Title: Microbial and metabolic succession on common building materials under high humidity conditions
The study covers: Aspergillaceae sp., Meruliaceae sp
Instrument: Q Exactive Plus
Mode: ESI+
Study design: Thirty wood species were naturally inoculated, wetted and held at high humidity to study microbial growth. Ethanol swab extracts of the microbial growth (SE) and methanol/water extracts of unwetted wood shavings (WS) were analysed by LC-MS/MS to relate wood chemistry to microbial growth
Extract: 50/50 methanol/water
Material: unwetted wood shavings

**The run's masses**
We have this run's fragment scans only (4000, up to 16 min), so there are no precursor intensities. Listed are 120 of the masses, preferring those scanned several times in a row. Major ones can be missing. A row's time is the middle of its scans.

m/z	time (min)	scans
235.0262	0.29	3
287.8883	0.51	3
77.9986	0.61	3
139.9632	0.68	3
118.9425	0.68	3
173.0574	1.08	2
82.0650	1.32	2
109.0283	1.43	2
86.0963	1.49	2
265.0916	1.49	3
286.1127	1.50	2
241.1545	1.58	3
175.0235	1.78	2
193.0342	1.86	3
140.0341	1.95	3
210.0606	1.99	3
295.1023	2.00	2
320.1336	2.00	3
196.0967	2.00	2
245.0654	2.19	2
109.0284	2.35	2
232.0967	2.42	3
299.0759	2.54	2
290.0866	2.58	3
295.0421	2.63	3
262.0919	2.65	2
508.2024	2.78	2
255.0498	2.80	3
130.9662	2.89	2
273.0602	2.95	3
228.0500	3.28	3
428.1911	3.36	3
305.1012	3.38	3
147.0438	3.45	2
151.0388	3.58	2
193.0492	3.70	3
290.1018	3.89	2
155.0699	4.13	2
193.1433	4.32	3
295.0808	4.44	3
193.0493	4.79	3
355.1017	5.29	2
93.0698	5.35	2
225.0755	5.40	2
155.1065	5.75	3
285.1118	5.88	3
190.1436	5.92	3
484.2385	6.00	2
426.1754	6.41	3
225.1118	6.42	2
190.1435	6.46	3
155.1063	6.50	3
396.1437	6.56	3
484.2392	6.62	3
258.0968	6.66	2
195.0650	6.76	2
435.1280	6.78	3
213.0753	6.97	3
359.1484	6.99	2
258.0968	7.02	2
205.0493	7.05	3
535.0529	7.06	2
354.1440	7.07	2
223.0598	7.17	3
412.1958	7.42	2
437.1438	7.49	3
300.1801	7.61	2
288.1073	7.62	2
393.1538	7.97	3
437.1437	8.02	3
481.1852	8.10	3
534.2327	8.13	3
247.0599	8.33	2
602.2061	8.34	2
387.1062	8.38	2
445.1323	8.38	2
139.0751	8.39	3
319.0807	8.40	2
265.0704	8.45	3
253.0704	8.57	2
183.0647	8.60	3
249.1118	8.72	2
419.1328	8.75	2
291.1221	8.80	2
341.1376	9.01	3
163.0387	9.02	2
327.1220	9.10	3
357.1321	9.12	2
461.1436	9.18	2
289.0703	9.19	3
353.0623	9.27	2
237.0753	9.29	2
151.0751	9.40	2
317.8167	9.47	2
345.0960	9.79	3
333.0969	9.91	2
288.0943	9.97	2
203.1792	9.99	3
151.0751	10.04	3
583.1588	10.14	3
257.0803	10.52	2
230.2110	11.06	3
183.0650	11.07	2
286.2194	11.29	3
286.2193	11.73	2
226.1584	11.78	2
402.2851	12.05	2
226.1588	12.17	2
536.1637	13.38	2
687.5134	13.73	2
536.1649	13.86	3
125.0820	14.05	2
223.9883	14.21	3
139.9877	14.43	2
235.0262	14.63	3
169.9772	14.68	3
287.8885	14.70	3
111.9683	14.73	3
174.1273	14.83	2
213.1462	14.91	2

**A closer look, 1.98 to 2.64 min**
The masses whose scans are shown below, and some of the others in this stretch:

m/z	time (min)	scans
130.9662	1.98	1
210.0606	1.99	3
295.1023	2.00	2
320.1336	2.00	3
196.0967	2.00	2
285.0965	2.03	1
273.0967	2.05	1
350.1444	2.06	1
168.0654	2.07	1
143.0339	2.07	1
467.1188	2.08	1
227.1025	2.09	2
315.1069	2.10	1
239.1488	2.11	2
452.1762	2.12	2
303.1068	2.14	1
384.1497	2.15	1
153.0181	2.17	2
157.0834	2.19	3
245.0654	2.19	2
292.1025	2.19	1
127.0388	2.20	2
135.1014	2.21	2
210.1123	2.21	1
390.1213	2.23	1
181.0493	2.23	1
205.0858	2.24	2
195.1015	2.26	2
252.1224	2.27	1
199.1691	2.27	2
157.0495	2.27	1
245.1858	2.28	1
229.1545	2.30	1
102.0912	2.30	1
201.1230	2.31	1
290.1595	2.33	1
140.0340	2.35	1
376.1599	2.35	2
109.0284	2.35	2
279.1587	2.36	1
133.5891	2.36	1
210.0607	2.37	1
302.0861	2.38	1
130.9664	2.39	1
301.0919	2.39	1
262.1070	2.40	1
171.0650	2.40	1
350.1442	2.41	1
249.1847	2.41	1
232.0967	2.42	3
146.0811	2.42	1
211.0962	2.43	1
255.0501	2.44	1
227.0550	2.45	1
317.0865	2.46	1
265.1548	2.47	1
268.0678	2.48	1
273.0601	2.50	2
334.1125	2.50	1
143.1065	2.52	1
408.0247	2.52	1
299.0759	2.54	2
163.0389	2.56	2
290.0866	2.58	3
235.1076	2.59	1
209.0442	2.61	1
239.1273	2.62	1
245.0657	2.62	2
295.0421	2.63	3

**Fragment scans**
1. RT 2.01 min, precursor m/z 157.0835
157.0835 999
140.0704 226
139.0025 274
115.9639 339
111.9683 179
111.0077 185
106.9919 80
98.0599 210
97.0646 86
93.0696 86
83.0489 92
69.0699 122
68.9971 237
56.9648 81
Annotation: Tentative composition C6H14NaO3+. A better scan would help confirm this. Some main peaks are unassigned, so the spectrum may be mixed.

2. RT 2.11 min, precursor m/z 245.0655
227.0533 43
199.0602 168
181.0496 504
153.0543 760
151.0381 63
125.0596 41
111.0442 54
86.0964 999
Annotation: Neutral losses: CH2O2 to 199.0602, CH2O2 + H2O to 181.0496. By mass alone: 153.0543 C8H9O3+, 111.0442 C6H7O2+.

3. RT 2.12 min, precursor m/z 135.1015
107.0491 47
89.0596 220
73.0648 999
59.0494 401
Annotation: Fragments: 89.0596 C4H9O2+, 73.0648 C4H9O+, 59.0494 C3H7O+. Likely 2-(2-Ethoxyethoxy)ethanol, CCOCCOCCO (C6H14O3, [M+H]+). Estimated probability 0.80.
Structure candidates for C6H14O3 [M+H]+, most likely first:
  2-(2-Ethoxyethoxy)ethanol, CCOCCOCCO 0.80
  something else 0.20

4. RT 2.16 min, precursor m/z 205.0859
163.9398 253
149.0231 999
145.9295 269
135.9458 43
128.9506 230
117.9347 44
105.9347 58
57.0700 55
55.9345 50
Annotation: Assigned ions: 149.0231 C8H5O3+, 57.0700 C4H9+. Tentatively Monobutyl phthalate, CCCCOC(=O)c1ccccc1C(=O)O (C12H14O4, [M+H-H2O]+). Estimated probability 0.58.
Structure candidates for C12H14O4 [M+H-H2O]+, most likely first:
  Monobutyl phthalate, CCCCOC(=O)c1ccccc1C(=O)O 0.58
  something else 0.42

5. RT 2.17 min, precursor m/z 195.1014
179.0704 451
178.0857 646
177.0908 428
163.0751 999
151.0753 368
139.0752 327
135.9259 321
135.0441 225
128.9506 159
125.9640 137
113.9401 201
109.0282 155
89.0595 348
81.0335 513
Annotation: Ion C11H15O3+, likely [M+H]+ of C11H14O3; structure open. A better scan would help confirm this. Estimated probability 0.75.

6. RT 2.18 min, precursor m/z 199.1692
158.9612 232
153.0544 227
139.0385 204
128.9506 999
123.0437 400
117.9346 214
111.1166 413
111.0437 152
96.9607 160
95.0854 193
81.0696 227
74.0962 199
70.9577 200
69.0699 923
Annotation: Assigned ions: 111.1166 C8H15+, 95.0854 C7H11+, 81.0696 C6H9+, 69.0699 C5H9+. Composition C12H23O2+; not identified further. Some main peaks are unassigned, so the spectrum may be mixed.

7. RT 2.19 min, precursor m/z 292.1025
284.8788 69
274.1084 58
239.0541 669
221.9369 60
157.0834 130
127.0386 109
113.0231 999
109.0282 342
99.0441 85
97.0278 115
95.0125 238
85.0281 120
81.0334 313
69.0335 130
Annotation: Fragments: 239.0541 C11H11O6+, 113.0231 C5H5O3+, 109.0282 C6H5O2+, 81.0334 C5H5O+. Composition C11H18NO8+; not identified further. Estimated probability 1.00.

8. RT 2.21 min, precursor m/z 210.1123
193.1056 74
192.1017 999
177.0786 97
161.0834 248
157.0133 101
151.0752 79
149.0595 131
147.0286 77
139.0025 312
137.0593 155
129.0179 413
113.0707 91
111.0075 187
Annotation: Fragment formulas: 192.1017 C11H14NO2+, 151.0752 C9H11O2+, 149.0595 C9H9O2+, 137.0593 C8H9O2+, 111.0075 C5H3O3+. Composition C11H16NO3+; not identified further. Estimated probability 0.97.

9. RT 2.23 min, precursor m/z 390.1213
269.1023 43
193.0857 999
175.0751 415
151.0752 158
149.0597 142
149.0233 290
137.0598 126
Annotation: Tentative formulas, best first: C16H24NO8S+ 0.85. Assuming C16H24NO8S+: fragments: 193.0857 C11H13O3+, 175.0751 C11H11O2+, 151.0752 C9H11O2+, 149.0233 C8H5O3+.

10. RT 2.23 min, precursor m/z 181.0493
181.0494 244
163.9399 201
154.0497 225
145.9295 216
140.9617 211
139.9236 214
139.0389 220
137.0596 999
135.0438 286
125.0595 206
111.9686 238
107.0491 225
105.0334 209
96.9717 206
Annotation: Fragment formulas: 137.0596 C8H9O2+, 135.0438 C8H7O2+, 107.0491 C7H7O+. Composition C9H9O4+; not identified further. Estimated probability 0.99.

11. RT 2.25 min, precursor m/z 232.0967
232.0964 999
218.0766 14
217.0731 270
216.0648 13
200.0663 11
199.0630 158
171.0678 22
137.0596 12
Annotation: Assigned ions: 216.0648 C12H10NO3+, 137.0596 C8H9O2+. Ion C13H14NO3+, likely [M+H]+ of C13H13NO3; structure open. Estimated probability 0.95.
Structure candidates for C13H13NO3 [M+H]+, most likely first:
  COc1ccc2cc3c(nc2c1OC)OCC3 (in silico) 0.10
  something else 0.90

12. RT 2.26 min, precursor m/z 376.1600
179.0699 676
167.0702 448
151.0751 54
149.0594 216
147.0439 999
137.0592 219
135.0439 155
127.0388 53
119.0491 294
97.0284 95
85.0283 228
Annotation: Fragment formulas: 179.0699 C10H11O3+, 167.0702 C9H11O3+, 147.0439 C9H7O2+, 137.0592 C8H9O2+, 119.0491 C8H7O+, 85.0283 C4H5O2+. Ion C16H26NO9+, likely [M+NH4]+ of C16H22O9; structure open. Estimated probability 0.99.
Structure candidates for C16H22O9 [M+NH4]+, most likely first:
  COc1cc(C2OC3OC(CO)C(O)C(O)C3OC2CO)ccc1O 0.04
  COc1cc(C2OC2CO)ccc1OC1OC(CO)C(O)C(O)C1O (in silico) 0.04
  COc1cc(C2OC3C(OC2CO)OC(CO)C(O)C3O)ccc1O 0.03
  something else 0.89

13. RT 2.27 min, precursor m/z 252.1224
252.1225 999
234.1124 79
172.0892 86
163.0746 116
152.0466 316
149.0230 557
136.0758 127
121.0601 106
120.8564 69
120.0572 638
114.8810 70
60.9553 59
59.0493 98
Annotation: Assigned product ions: 234.1124 C13H16NO3+, 163.0746 C10H11O2+, 149.0230 C8H5O3+, 136.0758 C8H10NO+, 59.0493 C3H7O+. Composition C13H18NO4+; not identified further. Estimated probability 0.95.

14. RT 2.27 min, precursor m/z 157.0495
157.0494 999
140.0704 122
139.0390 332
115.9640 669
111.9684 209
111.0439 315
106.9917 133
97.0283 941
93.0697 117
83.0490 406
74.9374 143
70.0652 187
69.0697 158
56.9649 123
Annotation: Neutral losses: H2O to 139.0390, CH2O2 to 111.0439, C2H4O2 to 97.0283, C2H2O3 to 83.0490. By mass alone: 139.0390 C7H7O3+, 111.0439 C6H7O2+, 97.0283 C5H5O2+, 83.0490 C5H7O+, 69.0697 C5H9+.

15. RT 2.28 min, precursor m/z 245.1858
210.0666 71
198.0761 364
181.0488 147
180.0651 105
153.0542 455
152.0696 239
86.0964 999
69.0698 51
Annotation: Tentative composition C12H25N2O3+. Some main peaks are unassigned, so the spectrum may be mixed.

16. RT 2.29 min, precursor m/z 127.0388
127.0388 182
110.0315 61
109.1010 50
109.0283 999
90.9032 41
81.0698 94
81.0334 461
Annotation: Composition C6H7O3+; not identified further. Estimated probability 1.00.

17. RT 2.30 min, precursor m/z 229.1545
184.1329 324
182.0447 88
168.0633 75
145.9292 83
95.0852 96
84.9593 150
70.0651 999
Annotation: Assigned product ions: 184.1329 C10H18NO2+, 95.0852 C7H11+, 70.0651 C4H8N+. Tentative composition C11H21N2O3+. Estimated probability 0.73.

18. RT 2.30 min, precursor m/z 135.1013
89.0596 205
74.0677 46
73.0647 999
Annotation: Assigned ions: 89.0596 C4H9O2+, 73.0647 C4H9O+. Composition C6H15O3+; not identified further. Estimated probability 1.00. Class: Organooxygen compounds.

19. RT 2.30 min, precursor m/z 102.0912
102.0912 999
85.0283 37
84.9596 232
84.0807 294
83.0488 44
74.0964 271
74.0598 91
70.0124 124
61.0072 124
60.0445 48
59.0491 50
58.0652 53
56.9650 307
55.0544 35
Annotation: Fragment formulas: 84.0807 C5H10N+, 74.0964 C4H12N+. Composition C5H12NO+; not identified further. Estimated probability 0.97.

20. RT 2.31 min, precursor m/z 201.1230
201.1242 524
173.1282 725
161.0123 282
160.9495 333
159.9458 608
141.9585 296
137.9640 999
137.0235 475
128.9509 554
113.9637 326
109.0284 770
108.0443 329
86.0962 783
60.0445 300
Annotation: Fragment formulas: 109.0284 C6H5O2+, 86.0962 C5H12N+. Tentative composition C9H17N2O3+.

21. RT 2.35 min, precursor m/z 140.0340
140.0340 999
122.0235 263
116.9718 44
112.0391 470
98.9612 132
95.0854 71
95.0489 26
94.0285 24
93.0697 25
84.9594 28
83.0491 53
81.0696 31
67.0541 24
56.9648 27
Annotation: Fragments: 122.0235 C6H4NO2+, 112.0391 C5H6NO2+. Ion C6H6NO3+, likely [M+H]+ of C6H5NO3; structure open. Estimated probability 0.98.
Structure candidates for C6H5NO3 [M+H]+, most likely first:
  5-Hydroxypicolinic acid, O=C(O)c1ccc(O)cn1 0.16
  2-oxo-3H-pyridine-6-carboxylic acid, O=C1CC=CC(C(=O)O)=N1 0.03
  something else 0.81

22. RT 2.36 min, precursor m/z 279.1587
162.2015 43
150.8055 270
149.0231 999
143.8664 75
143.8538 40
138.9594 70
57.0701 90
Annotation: Peaks explained: 149.0231 C8H5O3+, 57.0701 C4H9+. Ion C16H23O4+, likely [M+H]+ of C16H22O4; structure open. Estimated probability 0.90.
Structure candidates for C16H22O4 [M+H]+, most likely first:
  Dibutyl phthalate, CCCCOC(=O)c1ccccc1C(=O)OCCCC 0.43
  Diisobutyl phthalate, CC(C)COC(=O)c1ccccc1C(=O)OCC(C)C 0.09
  MEHP, CCCCC(CC)COC(=O)c1ccccc1C(=O)O 0.04
  Octyl hydrogen phthalate, CCCCCCCCOC(=O)c1ccccc1C(=O)O 0.03
  something else 0.41

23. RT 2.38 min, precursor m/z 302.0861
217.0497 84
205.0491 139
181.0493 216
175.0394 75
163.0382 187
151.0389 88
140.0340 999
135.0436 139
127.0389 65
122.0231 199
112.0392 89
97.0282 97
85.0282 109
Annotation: Fragment formulas: 181.0493 C9H9O4+, 163.0382 C9H7O3+, 140.0340 C6H6NO3+, 122.0231 C6H4NO2+. Ion C12H16NO8+, likely [M+H]+ of C12H15NO8; structure open. Estimated probability 0.88.
Structure candidates for C12H15NO8 [M+H]+, most likely first:
  p-Nitrophenyl-alpha-galactopyranoside, O=[N+]([O-])c1ccc(OC2OC(CO)C(O)C(O)C2O)cc1 0.10
  O=[N+]([O-])c1ccccc1OC1OC(CO)C(O)C(O)C1O 0.07
  something else 0.83

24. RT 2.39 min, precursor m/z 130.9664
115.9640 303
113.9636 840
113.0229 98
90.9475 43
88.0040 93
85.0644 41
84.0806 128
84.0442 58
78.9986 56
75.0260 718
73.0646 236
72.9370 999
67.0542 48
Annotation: Probably not a sample metabolite as such: iron adduct ion, FeC2H5NO2+. Estimated probability 0.97.

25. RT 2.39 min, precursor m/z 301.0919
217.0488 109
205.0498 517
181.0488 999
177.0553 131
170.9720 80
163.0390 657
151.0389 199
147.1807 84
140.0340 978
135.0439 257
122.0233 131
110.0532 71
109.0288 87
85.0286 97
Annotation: Tentative formulas, best first: C14H13N4O4+ 0.10. By mass alone: 140.0340 C6H6NO3+, 109.0288 C6H5O2+, 85.0286 C4H5O2+.

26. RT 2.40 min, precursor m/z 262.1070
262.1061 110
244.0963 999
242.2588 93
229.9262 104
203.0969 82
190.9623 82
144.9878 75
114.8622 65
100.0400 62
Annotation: Peaks explained: 244.0963 C14H14NO3+, 100.0400 C4H6NO2+. Tentatively 7-(diethylamino)-2-oxochromene-3-carboxylic acid, CCN(CC)c1ccc2cc(C(=O)O)c(=O)oc2c1 (C14H15NO4, [M+H]+). Estimated probability 0.57.
Structure candidates for C14H15NO4 [M+H]+, most likely first:
  7-(diethylamino)-2-oxochromene-3-carboxylic acid, CCN(CC)c1ccc2cc(C(=O)O)c(=O)oc2c1 0.57
  something else 0.43

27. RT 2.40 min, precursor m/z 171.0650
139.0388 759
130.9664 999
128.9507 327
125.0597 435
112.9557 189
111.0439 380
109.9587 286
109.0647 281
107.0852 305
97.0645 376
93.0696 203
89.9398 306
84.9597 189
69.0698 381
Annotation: Peaks explained: 139.0388 C7H7O3+, 125.0597 C7H9O2+, 111.0439 C6H7O2+, 109.0647 C7H9O+, 97.0645 C6H9O+, 69.0698 C5H9+. Ion C8H11O4+, likely [M+H]+ of C8H10O4; structure open. Estimated probability 0.95.

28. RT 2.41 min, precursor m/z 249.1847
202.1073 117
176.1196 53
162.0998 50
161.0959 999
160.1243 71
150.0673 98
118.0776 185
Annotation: Composition C16H25O2+; not identified further. Possibly formed in the source. Estimated probability 0.98.

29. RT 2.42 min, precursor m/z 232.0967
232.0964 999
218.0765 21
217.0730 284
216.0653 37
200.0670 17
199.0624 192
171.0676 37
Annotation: Ion C13H14NO3+, likely [M+H]+ of C13H13NO3; structure open. Estimated probability 0.95.
Structure candidates for C13H13NO3 [M+H]+, most likely first:
  COc1ccc2cc3c(nc2c1OC)OCC3 (in silico) 0.10
  something else 0.90

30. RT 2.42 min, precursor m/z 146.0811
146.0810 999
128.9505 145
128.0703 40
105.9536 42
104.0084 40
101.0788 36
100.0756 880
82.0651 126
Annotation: Assigned product ions: 128.0703 C6H10NO2+, 100.0756 C5H10NO+, 82.0651 C5H8N+. Ion C6H12NO3+, likely [M+H]+ of C6H11NO3; structure open. Estimated probability 0.98.
Structure candidates for C6H11NO3 [M+H]+, most likely first:
  CN1CC(O)CC1C(=O)O 0.07
  O=C(O)C1CCC(O)CN1 0.06
  something else 0.87

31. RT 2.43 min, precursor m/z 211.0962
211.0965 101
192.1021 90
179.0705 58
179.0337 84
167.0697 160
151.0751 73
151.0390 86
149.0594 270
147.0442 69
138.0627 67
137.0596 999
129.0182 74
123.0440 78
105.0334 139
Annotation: Fragment formulas: 167.0697 C9H11O3+, 149.0594 C9H9O2+, 137.0596 C8H9O2+. Composition C11H15O4+; not identified further. Estimated probability 1.00.

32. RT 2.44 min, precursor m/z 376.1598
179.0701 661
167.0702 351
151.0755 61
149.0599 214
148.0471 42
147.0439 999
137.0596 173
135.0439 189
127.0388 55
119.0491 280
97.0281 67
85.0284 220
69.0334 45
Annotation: Fragments: 179.0701 C10H11O3+, 167.0702 C9H11O3+, 147.0439 C9H7O2+, 119.0491 C8H7O+. Ion C16H26NO9+, likely [M+NH4]+ of C16H22O9; structure open. Estimated probability 0.89.
Structure candidates for C16H22O9 [M+NH4]+, most likely first:
  COc1cc(C2OC2CO)ccc1OC1OC(CO)C(O)C(O)C1O (in silico) 0.06
  COc1cc(C2OC3OC(CO)C(O)C(O)C3OC2CO)ccc1O 0.05
  something else 0.89

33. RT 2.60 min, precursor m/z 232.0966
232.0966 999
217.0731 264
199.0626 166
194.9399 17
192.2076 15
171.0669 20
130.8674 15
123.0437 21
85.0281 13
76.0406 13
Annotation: Assigned ions: 123.0437 C7H7O2+, 85.0281 C4H5O2+. Ion C13H14NO3+, likely [M+H]+ of C13H13NO3; structure open. Estimated probability 0.94.
Structure candidates for C13H13NO3 [M+H]+, most likely first:
  COc1ccc2cc3c(nc2c1OC)OCC3 (in silico) 0.10
  something else 0.90

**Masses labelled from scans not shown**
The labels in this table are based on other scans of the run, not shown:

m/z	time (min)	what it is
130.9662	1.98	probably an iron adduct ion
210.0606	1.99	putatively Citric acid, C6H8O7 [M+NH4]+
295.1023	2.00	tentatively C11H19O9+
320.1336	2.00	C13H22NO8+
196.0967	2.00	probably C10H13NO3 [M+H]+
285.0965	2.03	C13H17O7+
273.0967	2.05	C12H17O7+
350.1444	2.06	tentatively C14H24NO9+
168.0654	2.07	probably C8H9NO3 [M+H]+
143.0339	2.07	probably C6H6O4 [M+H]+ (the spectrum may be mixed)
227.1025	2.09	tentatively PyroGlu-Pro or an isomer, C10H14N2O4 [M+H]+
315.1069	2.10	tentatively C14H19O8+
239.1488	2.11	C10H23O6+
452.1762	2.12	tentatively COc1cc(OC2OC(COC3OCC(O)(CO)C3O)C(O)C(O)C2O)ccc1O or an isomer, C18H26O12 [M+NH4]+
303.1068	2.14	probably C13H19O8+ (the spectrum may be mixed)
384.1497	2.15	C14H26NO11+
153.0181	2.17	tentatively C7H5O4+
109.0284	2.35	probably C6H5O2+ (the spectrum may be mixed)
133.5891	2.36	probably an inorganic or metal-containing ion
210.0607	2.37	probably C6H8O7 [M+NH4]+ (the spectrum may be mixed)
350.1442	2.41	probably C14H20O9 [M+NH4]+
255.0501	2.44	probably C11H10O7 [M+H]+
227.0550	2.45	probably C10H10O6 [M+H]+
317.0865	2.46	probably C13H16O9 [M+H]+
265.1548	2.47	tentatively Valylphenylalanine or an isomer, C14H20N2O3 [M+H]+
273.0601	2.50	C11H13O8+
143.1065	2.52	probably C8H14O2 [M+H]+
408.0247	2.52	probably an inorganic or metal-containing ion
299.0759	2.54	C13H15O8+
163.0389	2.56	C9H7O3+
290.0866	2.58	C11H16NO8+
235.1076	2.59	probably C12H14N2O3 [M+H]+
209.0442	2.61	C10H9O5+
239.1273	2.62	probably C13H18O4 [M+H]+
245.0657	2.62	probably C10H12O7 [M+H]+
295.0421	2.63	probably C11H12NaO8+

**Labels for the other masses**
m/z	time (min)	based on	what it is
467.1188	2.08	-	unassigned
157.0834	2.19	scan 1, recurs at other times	tentatively C6H14NaO3+ (the spectrum may be mixed) (perhaps background, or a peak's tail)
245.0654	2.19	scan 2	unassigned
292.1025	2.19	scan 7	C11H18NO8+
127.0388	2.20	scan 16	C6H7O3+
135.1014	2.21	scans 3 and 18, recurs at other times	likely 2-(2-Ethoxyethoxy)ethanol, C6H14O3 [M+H]+, usually a lab contaminant (perhaps background, or a peak's tail)
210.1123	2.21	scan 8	C11H16NO3+
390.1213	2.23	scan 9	unassigned
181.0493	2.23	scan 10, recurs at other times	C9H9O4+ (perhaps background, or a peak's tail)
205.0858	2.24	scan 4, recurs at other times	tentatively Monobutyl phthalate, C12H14O4 [M+H-H2O]+, usually a lab contaminant (perhaps background, or a peak's tail)
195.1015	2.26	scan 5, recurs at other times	probably C11H14O3 [M+H]+ (perhaps background, or a peak's tail)
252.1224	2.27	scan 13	C13H18NO4+
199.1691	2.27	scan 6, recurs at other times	probably C12H23O2+ (the spectrum may be mixed) (perhaps background, or a peak's tail)
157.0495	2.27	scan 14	unassigned
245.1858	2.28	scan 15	tentatively C12H25N2O3+ (the spectrum may be mixed)
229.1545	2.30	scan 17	tentatively C11H21N2O3+
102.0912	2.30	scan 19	C5H12NO+
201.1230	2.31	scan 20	tentatively C9H17N2O3+
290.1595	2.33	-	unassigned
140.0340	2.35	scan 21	probably C6H5NO3 [M+H]+
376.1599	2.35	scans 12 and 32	probably C16H22O9 [M+NH4]+
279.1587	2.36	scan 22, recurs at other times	probably C16H22O4 [M+H]+ (perhaps background, or a peak's tail)
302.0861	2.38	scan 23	probably C12H15NO8 [M+H]+
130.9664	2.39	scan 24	probably an iron adduct ion
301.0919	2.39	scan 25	unassigned
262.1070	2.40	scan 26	tentatively 7-(diethylamino)-2-oxochromene-3-carboxylic acid, C14H15NO4 [M+H]+
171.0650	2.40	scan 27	probably C8H10O4 [M+H]+
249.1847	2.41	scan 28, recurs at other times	C16H25O2+ (perhaps background, or a peak's tail)
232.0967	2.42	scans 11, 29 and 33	probably C13H13NO3 [M+H]+
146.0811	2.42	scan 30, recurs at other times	probably C6H11NO3 [M+H]+ (perhaps background, or a peak's tail)
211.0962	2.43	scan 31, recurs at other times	C11H15O4+ (perhaps background, or a peak's tail)
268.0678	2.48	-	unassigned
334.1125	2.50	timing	probably [M+NH4]+ of the molecule that gives 317.0865 (C13H16O9)

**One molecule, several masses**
- At 2.46 min, 2 masses probably come from one molecule, C13H16O9: 317.0865 [M+H]+ and 334.1125 [M+NH4]+.